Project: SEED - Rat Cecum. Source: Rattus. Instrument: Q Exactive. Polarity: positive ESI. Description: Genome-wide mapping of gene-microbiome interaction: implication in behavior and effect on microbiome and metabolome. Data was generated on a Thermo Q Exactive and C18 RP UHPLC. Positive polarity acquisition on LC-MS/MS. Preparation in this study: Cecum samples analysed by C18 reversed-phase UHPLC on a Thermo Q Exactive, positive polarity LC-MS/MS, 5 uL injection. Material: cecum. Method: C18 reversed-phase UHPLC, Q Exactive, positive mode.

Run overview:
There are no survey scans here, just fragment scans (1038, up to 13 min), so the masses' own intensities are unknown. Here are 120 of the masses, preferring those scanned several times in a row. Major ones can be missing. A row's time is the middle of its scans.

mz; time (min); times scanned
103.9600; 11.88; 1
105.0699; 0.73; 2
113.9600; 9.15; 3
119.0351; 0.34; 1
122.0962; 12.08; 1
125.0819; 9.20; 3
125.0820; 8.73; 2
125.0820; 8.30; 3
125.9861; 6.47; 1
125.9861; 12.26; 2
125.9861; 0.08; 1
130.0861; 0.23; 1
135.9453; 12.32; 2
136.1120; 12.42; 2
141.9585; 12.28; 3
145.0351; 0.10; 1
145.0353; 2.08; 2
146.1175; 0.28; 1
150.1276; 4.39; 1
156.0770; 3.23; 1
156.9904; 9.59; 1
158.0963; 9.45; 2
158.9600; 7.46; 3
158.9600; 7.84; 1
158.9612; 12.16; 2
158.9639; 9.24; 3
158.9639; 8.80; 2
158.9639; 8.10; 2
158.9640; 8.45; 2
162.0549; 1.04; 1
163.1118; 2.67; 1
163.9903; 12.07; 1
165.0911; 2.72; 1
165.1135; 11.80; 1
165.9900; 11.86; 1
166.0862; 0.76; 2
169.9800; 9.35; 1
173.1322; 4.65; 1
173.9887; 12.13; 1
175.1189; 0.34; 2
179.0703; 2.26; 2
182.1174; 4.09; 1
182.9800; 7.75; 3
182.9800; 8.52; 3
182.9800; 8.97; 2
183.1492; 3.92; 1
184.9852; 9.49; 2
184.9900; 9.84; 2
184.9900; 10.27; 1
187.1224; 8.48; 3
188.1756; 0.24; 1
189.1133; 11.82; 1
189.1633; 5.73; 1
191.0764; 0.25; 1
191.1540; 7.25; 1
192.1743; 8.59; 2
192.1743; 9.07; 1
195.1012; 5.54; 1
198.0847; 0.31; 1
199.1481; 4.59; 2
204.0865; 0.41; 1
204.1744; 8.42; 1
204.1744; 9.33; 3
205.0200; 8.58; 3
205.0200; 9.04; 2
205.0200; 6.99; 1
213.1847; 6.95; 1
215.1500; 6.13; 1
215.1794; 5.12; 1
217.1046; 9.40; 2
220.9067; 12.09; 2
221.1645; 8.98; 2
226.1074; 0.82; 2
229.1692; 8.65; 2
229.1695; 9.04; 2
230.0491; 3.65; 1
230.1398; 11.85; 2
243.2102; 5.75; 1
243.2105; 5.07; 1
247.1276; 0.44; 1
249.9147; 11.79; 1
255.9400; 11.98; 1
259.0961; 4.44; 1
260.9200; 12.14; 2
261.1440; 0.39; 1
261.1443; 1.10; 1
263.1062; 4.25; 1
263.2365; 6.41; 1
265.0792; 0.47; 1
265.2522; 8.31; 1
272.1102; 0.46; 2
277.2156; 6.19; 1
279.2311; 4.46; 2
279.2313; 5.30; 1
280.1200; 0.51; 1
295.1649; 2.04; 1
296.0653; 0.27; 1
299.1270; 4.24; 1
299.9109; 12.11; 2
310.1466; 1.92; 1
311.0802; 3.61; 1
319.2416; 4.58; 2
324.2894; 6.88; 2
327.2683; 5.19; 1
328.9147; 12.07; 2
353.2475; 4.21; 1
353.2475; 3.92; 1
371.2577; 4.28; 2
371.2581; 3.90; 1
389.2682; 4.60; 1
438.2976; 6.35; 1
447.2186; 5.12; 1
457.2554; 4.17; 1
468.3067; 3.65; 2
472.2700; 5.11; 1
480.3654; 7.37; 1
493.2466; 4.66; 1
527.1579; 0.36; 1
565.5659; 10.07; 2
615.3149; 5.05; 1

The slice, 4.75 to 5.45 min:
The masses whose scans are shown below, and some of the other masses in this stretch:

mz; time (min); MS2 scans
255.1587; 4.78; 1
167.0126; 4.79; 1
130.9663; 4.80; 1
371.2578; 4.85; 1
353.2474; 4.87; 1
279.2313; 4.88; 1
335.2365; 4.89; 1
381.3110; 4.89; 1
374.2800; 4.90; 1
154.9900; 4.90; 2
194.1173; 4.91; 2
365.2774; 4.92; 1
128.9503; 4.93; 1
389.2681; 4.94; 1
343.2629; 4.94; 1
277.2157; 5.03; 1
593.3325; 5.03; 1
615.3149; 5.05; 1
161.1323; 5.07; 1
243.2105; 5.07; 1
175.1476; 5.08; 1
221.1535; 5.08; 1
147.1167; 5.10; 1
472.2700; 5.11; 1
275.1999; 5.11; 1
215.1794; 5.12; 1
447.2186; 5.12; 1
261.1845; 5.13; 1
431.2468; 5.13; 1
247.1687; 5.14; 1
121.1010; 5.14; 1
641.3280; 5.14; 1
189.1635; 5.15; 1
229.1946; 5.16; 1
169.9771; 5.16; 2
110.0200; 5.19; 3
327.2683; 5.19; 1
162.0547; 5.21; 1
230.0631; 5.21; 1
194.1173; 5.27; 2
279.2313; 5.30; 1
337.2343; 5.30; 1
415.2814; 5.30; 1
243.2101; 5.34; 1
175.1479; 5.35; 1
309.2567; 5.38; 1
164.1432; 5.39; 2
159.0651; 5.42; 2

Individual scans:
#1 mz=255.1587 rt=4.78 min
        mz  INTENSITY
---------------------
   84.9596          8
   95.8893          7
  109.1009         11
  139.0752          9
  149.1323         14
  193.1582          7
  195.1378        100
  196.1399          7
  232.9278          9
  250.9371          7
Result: Likely formula C14H22O4 ([M+H]+, ion C14H23O4+). Estimated probability 0.87.
Peaks:
- 195.1378 = C12H19O2+ (loss of C2H4O2)
- 193.1582 = C13H21O+ (loss of CH2O3)
- 149.1323 = C11H17+
- 139.0752 = C8H11O2+
- 109.1009 = C8H13+

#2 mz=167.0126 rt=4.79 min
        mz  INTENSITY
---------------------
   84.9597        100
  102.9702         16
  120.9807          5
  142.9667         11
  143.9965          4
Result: Reads as inorganic or metal-containing ion. Estimated probability 0.80.

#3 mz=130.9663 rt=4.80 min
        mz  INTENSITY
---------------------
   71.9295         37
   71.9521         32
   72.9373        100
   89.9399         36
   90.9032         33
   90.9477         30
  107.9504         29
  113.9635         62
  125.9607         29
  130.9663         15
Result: Reads as inorganic or metal-containing ion. Estimated probability 0.80.

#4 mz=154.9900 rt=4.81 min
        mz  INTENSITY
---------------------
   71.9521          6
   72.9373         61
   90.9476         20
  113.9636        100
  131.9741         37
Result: Reads as inorganic or metal-containing ion. Estimated probability 0.80.

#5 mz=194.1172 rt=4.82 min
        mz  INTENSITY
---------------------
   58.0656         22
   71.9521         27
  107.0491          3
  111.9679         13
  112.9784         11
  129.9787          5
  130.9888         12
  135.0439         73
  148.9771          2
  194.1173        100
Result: Likely formula C11H16NO2 ([M]+, ion C11H16NO2+). Estimated probability 0.81.
Structure candidates for C11H16NO2 [M]+, most likely first:
- (4-carboxyphenyl)methyl-trimethylazanium, C[N+](C)(C)Cc1ccc(C(=O)O)cc1 48%
- (3-carboxyphenyl)methyl-trimethylazanium, C[N+](C)(C)Cc1cccc(C(=O)O)c1 3%
- something else 49%
Peaks:
- 194.1173 = precursor
- 135.0439 = C8H7O2+ (loss of C3H9N)
- 107.0491 = C7H7O+ (loss of C4H9NO)
- 58.0656 = C3H8N+

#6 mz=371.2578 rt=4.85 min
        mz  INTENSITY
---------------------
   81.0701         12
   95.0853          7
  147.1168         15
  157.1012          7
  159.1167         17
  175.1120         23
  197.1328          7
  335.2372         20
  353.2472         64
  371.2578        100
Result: Level 3: related to the [M+H-2H2O]+ ion of Muricholic acid, CC(CCC(=O)O)C1CCC2C3C(O)C(O)C4CC(O)CCC4(C)C3CCC12C, with -H2 (-2.0157 Da). 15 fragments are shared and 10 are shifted. That gives C24H35O3+. The link is tentative.
Peaks:
- 371.2578 = precursor
- 353.2472 = C24H33O2+ (loss of H2O)
- 335.2372 = C24H31O+ (loss of 2 H2O)
- 197.1328 = C15H17+
- 175.1120 = C12H15O+
- 159.1167 = C12H15+
- 157.1012 = C12H13+
- 147.1168 = C11H15+
- 95.0853 = C7H11+
- 81.0701 = C6H9+

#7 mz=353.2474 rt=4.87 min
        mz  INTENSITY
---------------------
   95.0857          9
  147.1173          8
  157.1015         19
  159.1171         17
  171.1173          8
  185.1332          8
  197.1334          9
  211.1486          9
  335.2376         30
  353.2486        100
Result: Ion formula C24H33O2+; adduct and structure open. Estimated probability 0.99. Class: Steroids and steroid derivatives.
Peaks:
- 353.2486 = precursor
- 335.2376 = C24H31O+ (loss of H2O)
- 211.1486 = C16H19+
- 185.1332 = C14H17+
- 171.1173 = C13H15+
- 159.1171 = C12H15+
- 157.1015 = C12H13+
- 147.1173 = C11H15+
- 95.0857 = C7H11+

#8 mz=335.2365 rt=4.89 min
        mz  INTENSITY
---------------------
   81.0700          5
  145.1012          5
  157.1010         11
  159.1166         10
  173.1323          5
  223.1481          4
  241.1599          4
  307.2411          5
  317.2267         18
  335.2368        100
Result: Ion formula C24H31O+; adduct and structure open. May be an in-source fragment. Estimated probability 1.00.
Peaks:
- 335.2368 = precursor
- 317.2267 = C24H29+ (loss of H2O)
- 307.2411 = C23H31+ (loss of CO)
- 223.1481 = C17H19+
- 173.1323 = C13H17+
- 159.1166 = C12H15+
- 157.1010 = C12H13+
- 145.1012 = C11H13+
- 81.0700 = C6H9+

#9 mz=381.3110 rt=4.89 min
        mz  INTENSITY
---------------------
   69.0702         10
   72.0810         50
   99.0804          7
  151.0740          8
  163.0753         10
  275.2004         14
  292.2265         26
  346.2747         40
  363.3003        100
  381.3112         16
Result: Likely formula C22H40N2O3 ([M+H]+, ion C22H41N2O3+). Estimated probability 0.92.
Peaks:
- 381.3112 = precursor
- 363.3003 = C22H39N2O2+ (loss of H2O)
- 346.2747 = C22H36NO2+ (loss of H2O + NH3)
- 292.2265 = C18H30NO2+ (loss of C4H11NO)
- 163.0753 = C10H11O2+
- 99.0804 = C6H11O+
- 72.0810 = C4H10N+
- 69.0702 = C5H9+

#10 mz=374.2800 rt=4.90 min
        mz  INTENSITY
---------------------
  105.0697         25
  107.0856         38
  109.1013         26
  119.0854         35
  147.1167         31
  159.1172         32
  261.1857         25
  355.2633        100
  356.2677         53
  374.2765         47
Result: Fragments with one fitting formula: 159.1172 C12H15+, 147.1167 C11H15+, 119.0854 C9H11+, 109.1013 C8H13+, 107.0856 C8H11+, 105.0697 C8H9+.

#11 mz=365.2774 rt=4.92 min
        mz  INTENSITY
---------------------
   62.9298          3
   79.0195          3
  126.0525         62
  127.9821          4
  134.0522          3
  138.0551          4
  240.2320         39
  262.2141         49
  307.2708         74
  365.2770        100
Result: [M+Na]+ of C19H38N2O3: Lauramidopropyl betaine, CCCCCCCCCCCC(=O)NCCC[N+](C)(C)CC(=O)[O-], or an isomer much like it. Estimated probability 0.94. Class: Carboxylic acids and derivatives.
Peaks:
- 365.2770 = precursor
- 307.2708 = C17H36N2NaO+ (loss of C2H2O2)
- 262.2141 = C15H29NNaO+
- 240.2320 = C15H30NO+
- 138.0551 = C7H8NO2+
- 126.0525 = C4H9NNaO2+

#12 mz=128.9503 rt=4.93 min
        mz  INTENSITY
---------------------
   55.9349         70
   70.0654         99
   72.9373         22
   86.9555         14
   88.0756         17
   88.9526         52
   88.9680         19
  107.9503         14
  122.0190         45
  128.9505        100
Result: Likely iron adduct ion: FeC2H3NO2+. A better scan would help confirm this. Estimated probability 0.95.

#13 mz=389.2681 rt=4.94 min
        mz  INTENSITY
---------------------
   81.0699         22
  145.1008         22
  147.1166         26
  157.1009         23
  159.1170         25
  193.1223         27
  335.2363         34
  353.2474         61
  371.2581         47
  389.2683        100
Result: Likely formula C24H36O4 ([M+H]+, ion C24H37O4+). Estimated probability 0.78. Class: Steroids and steroid derivatives.
Structure candidates, most likely first:
- 3beta-Hydroxy-11-oxo-5beta-chol-8-en-24-oic Acid, CC(CCC(=O)O)C1CCC2C3=C(C(=O)CC21C)C1(C)CCC(O)CC1CC3 as [M+H]+ 9%
- CC(CCC(=O)O)C1CCC2C3C(=O)C(O)C4CC(O)CCC4(C)C3CCC12C as [M+H-H2O]+ 5%
- 3,6-Diketocholanic acid, CC(CCC(=O)O)C1CCC2C3CC(=O)C4CC(=O)CCC4(C)C3CCC12C as [M+H]+ 5%
- something else 81%
Peaks:
- 389.2683 = precursor
- 371.2581 = C24H35O3+ (loss of H2O)
- 353.2474 = C24H33O2+ (loss of 2 H2O)
- 335.2363 = C24H31O+ (loss of 3 H2O)
- 193.1223 = C12H17O2+
- 159.1170 = C12H15+
- 157.1009 = C12H13+
- 147.1166 = C11H15+
- 145.1008 = C11H13+
- 81.0699 = C6H9+

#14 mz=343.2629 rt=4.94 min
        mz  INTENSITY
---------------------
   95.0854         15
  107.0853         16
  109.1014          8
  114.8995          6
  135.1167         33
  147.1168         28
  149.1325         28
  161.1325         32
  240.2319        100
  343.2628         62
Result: Ion formula probably C23H35O2+. Another ion of the same compound would help confirm this. Estimated probability 0.79.
Peaks:
- 343.2628 = precursor
- 161.1325 = C12H17+
- 149.1325 = C11H17+
- 147.1168 = C11H15+
- 135.1167 = C10H15+
- 109.1014 = C8H13+
- 107.0853 = C8H11+
- 95.0854 = C7H11+

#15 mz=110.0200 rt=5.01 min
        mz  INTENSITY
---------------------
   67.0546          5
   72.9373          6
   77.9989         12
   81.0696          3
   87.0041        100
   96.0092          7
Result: Reads as inorganic or metal-containing ion. A better scan would help confirm this. Estimated probability 0.90.

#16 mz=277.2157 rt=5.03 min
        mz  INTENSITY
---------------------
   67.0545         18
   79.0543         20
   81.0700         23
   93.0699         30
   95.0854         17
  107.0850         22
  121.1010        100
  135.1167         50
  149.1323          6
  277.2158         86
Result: Ion formula C18H29O2+; adduct and structure open. Estimated probability 1.00. Class: Fatty Acyls.
Peaks:
- 277.2158 = precursor
- 149.1323 = C11H17+
- 135.1167 = C10H15+
- 121.1010 = C9H13+
- 107.0850 = C8H11+
- 95.0854 = C7H11+
- 93.0699 = C7H9+
- 81.0700 = C6H9+
- 79.0543 = C6H7+
- 67.0545 = C5H7+

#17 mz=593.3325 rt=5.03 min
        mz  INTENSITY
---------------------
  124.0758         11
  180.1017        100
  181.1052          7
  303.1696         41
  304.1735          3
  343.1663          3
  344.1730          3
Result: [M+H]+ of C33H44N4O6, probably Urobilinogen, CCC1=C(C)C(Cc2[nH]c(Cc3[nH]c(CC4NC(=O)C(C)=C4CC)c(C)c3CCC(=O)O)c(CCC(=O)O)c2C)NC1=O. Estimated probability 0.70. Class: Tetrapyrroles and derivatives.
Structure candidates for C33H44N4O6 [M+H]+, most likely first:
- Urobilinogen, CCC1=C(C)C(Cc2[nH]c(Cc3[nH]c(CC4NC(=O)C(C)=C4CC)c(C)c3CCC(=O)O)c(CCC(=O)O)c2C)NC1=O 70%
- CCC1=C(C)C(Cc2[nH]c(Cc3[nH]c(CC4NC(=O)C(CC)=C4C)c(C)c3CCC(=O)O)c(CCC(=O)O)c2C)NC1=O 6%
- something else 24%
Peaks:
- 303.1696 = C17H23N2O3+
- 180.1017 = C10H14NO2+
- 124.0758 = C7H10NO+

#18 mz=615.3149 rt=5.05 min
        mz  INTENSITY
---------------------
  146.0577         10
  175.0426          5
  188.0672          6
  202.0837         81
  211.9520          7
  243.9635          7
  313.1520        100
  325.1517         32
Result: Comes out with scan 17, and the two masses fit one molecule, C33H44N4O6, as [M+H]+ there and [M+Na]+ here. [M+Na]+ of C33H44N4O6, probably Urobilinogen, CCC1=C(C)C(Cc2[nH]c(Cc3[nH]c(CC4NC(=O)C(C)=C4CC)c(C)c3CCC(=O)O)c(CCC(=O)O)c2C)NC1=O. Estimated probability 0.73. Class: Tetrapyrroles and derivatives.
Structure candidates for C33H44N4O6 [M+Na]+, most likely first:
- Urobilinogen, CCC1=C(C)C(Cc2[nH]c(Cc3[nH]c(CC4NC(=O)C(C)=C4CC)c(C)c3CCC(=O)O)c(CCC(=O)O)c2C)NC1=O 73%
- CCC1=C(C)C(Cc2[nH]c(Cc3[nH]c(CC4NC(=O)C(CC)=C4C)c(C)c3CCC(=O)O)c(CCC(=O)O)c2C)NC1=O 8%
- something else 19%
Peaks:
- 313.1520 = C16H22N2NaO3+
- 202.0837 = C10H13NNaO2+
- 146.0577 = C7H9NNaO+

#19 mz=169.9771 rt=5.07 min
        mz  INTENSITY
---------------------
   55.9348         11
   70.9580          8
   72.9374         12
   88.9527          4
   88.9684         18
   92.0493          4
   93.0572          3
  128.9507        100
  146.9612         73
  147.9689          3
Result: Reads as inorganic or metal-containing ion. Estimated probability 0.80.

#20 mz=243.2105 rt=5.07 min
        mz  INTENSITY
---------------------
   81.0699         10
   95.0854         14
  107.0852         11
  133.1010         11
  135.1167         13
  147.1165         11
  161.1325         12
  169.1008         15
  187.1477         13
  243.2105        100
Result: Ion formula C18H27+; adduct and structure open. Estimated probability 1.00.
Peaks:
- 243.2105 = precursor
- 187.1477 = C14H19+ (loss of C4H8)
- 161.1325 = C12H17+ (loss of C6H10)
- 147.1165 = C11H15+ (loss of C7H12)
- 135.1167 = C10H15+
- 133.1010 = C10H13+
- 107.0852 = C8H11+
- 95.0854 = C7H11+
- 81.0699 = C6H9+

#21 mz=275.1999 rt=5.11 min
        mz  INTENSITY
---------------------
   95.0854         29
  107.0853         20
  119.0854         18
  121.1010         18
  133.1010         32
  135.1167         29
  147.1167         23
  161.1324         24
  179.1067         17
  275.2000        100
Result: Fragments with one fitting formula: 161.1324 C12H17+, 147.1167 C11H15+, 135.1167 C10H15+, 133.1010 C10H13+, 121.1010 C9H13+, 119.0854 C9H11+, 107.0853 C8H11+, 95.0854 C7H11+.

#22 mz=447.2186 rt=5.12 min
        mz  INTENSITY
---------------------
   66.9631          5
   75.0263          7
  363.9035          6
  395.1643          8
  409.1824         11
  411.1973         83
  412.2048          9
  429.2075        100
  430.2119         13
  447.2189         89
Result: Losses from the precursor: H2O to 429.2075, 2 H2O to 411.1973. Ranked ion formulas (unconfirmed): C19H36NaO10+, score 0.57; C25H35O5S+, score 0.41. If right, neutral C19H36O10, [M+Na]+.

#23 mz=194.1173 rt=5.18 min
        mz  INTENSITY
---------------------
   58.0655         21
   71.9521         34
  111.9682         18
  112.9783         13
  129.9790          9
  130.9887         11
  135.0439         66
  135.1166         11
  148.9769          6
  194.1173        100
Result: Likely formula C11H16NO2 ([M]+, ion C11H16NO2+). Estimated probability 0.80.
Structure candidates for C11H16NO2 [M]+, most likely first:
- (4-carboxyphenyl)methyl-trimethylazanium, C[N+](C)(C)Cc1ccc(C(=O)O)cc1 48%
- (3-carboxyphenyl)methyl-trimethylazanium, C[N+](C)(C)Cc1cccc(C(=O)O)c1 3%
- something else 49%
Peaks:
- 194.1173 = precursor
- 135.1166 = C10H15+ (loss of CHNO2)
- 135.0439 = C8H7O2+ (loss of C3H9N)
- 58.0655 = C3H8N+

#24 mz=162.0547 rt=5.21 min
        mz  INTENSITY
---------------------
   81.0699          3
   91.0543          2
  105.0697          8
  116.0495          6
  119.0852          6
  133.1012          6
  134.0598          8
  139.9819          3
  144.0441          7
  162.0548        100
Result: Likely formula C9H7NO2 ([M+H]+, ion C9H8NO2+).

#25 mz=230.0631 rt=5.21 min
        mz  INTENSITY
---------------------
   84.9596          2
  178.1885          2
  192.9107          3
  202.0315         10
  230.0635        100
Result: Ion formula probably C13H12NOS+. Estimated probability 0.61.
Structure candidates for C13H11NOS [M+H]+, most likely first:
- CCN1C(=O)c2cccc3c(S)ccc1c23 (in silico) 13%
- something else 87%
Peaks:
- 230.0635 = precursor
- 202.0315 = C11H8NOS+ (loss of C2H4)

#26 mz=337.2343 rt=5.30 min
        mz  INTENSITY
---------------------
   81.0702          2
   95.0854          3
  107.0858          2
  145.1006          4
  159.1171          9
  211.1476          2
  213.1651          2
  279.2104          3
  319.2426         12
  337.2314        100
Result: Fragments with one fitting formula: 107.0858 C8H11+, 95.0854 C7H11+, 81.0702 C6H9+.

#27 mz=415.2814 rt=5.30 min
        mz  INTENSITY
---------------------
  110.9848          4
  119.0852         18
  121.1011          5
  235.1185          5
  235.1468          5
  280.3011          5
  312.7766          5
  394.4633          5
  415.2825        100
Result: Ion formula probably C24H40NaO4+. Estimated probability 0.72.
Peaks:
- 415.2825 = precursor
- 121.1011 = C9H13+
- 119.0852 = C9H11+

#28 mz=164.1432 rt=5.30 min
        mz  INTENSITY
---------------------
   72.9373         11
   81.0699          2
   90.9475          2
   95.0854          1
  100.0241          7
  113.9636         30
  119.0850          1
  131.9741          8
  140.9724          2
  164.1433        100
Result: Ion formula C11H18N+; adduct and structure open. Another ion of the same compound would help confirm this.

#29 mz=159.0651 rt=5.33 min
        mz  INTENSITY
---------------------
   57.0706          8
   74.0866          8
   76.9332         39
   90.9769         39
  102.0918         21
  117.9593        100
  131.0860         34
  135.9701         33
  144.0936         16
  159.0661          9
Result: Reads as inorganic or metal-containing ion. A better scan would help confirm this. Estimated probability 0.78.

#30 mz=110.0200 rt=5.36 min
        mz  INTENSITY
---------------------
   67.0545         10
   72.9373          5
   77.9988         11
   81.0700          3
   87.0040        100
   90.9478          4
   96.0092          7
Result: Reads as inorganic or metal-containing ion. A better scan would help confirm this. Estimated probability 0.90.

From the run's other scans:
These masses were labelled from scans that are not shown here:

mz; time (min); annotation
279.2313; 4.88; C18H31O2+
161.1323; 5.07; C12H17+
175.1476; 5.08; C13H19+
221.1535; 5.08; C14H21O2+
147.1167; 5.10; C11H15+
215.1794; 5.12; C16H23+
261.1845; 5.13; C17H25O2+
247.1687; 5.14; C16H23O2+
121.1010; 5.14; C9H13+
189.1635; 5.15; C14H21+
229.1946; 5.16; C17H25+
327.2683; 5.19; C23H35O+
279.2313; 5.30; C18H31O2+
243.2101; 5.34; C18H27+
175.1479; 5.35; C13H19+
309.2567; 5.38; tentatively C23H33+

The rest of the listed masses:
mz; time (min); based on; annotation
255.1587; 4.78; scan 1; probably C14H22O4 [M+H]+
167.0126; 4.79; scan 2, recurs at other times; probably an inorganic or metal-containing ion (perhaps background, or a peak's tail)
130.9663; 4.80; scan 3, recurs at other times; probably an inorganic or metal-containing ion (perhaps background, or a peak's tail)
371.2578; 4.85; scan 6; C24H35O3+
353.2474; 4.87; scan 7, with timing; probably [M+H-2H2O]+ of the molecule that gives 389.2681 (C24H36O4)
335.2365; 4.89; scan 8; C24H31O+
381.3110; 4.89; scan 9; probably C22H40N2O3 [M+H]+
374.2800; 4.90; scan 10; unknown
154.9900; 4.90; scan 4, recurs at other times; probably an inorganic or metal-containing ion (perhaps background, or a peak's tail)
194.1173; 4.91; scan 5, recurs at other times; probably C11H16NO2 [M]+ (perhaps background, or a peak's tail)
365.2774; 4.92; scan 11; Lauramidopropyl betaine or an isomer, C19H38N2O3 [M+Na]+, usually a lab contaminant
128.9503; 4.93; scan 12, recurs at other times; probably an iron adduct ion (perhaps background, or a peak's tail)
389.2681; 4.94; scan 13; probably C24H36O4 [M+H]+
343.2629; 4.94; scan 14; tentatively C23H35O2+
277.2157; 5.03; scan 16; C18H29O2+
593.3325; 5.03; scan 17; likely Urobilinogen, C33H44N4O6 [M+H]+
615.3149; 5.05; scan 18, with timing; probably [M+Na]+ of the molecule that gives 593.3325 (likely Urobilinogen)
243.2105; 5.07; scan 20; C18H27+
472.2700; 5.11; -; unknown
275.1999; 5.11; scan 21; unknown
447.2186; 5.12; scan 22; unknown
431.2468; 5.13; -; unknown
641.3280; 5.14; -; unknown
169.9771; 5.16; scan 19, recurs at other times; probably an inorganic or metal-containing ion (perhaps background, or a peak's tail)
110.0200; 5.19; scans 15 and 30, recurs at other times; probably an inorganic or metal-containing ion (perhaps background, or a peak's tail)
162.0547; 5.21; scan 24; probably C9H7NO2 [M+H]+
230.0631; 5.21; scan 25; tentatively C13H12NOS+
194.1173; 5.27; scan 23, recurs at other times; probably C11H16NO2 [M]+ (perhaps background, or a peak's tail)
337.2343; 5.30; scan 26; unknown
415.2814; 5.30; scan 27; tentatively C24H40NaO4+
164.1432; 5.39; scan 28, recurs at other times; probably C11H18N+ (perhaps background, or a peak's tail)
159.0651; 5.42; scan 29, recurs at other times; probably an inorganic or metal-containing ion (perhaps background, or a peak's tail)

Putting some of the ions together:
- At 4.94 min, 2 masses probably come from one molecule, C24H36O4: 389.2681 [M+H]+ and 353.2474 [M+H-2H2O]+.
- At 5.03 min, 2 masses probably come from one molecule, likely Urobilinogen (C33H44N4O6): 593.3325 [M+H]+ and 615.3149 [M+Na]+.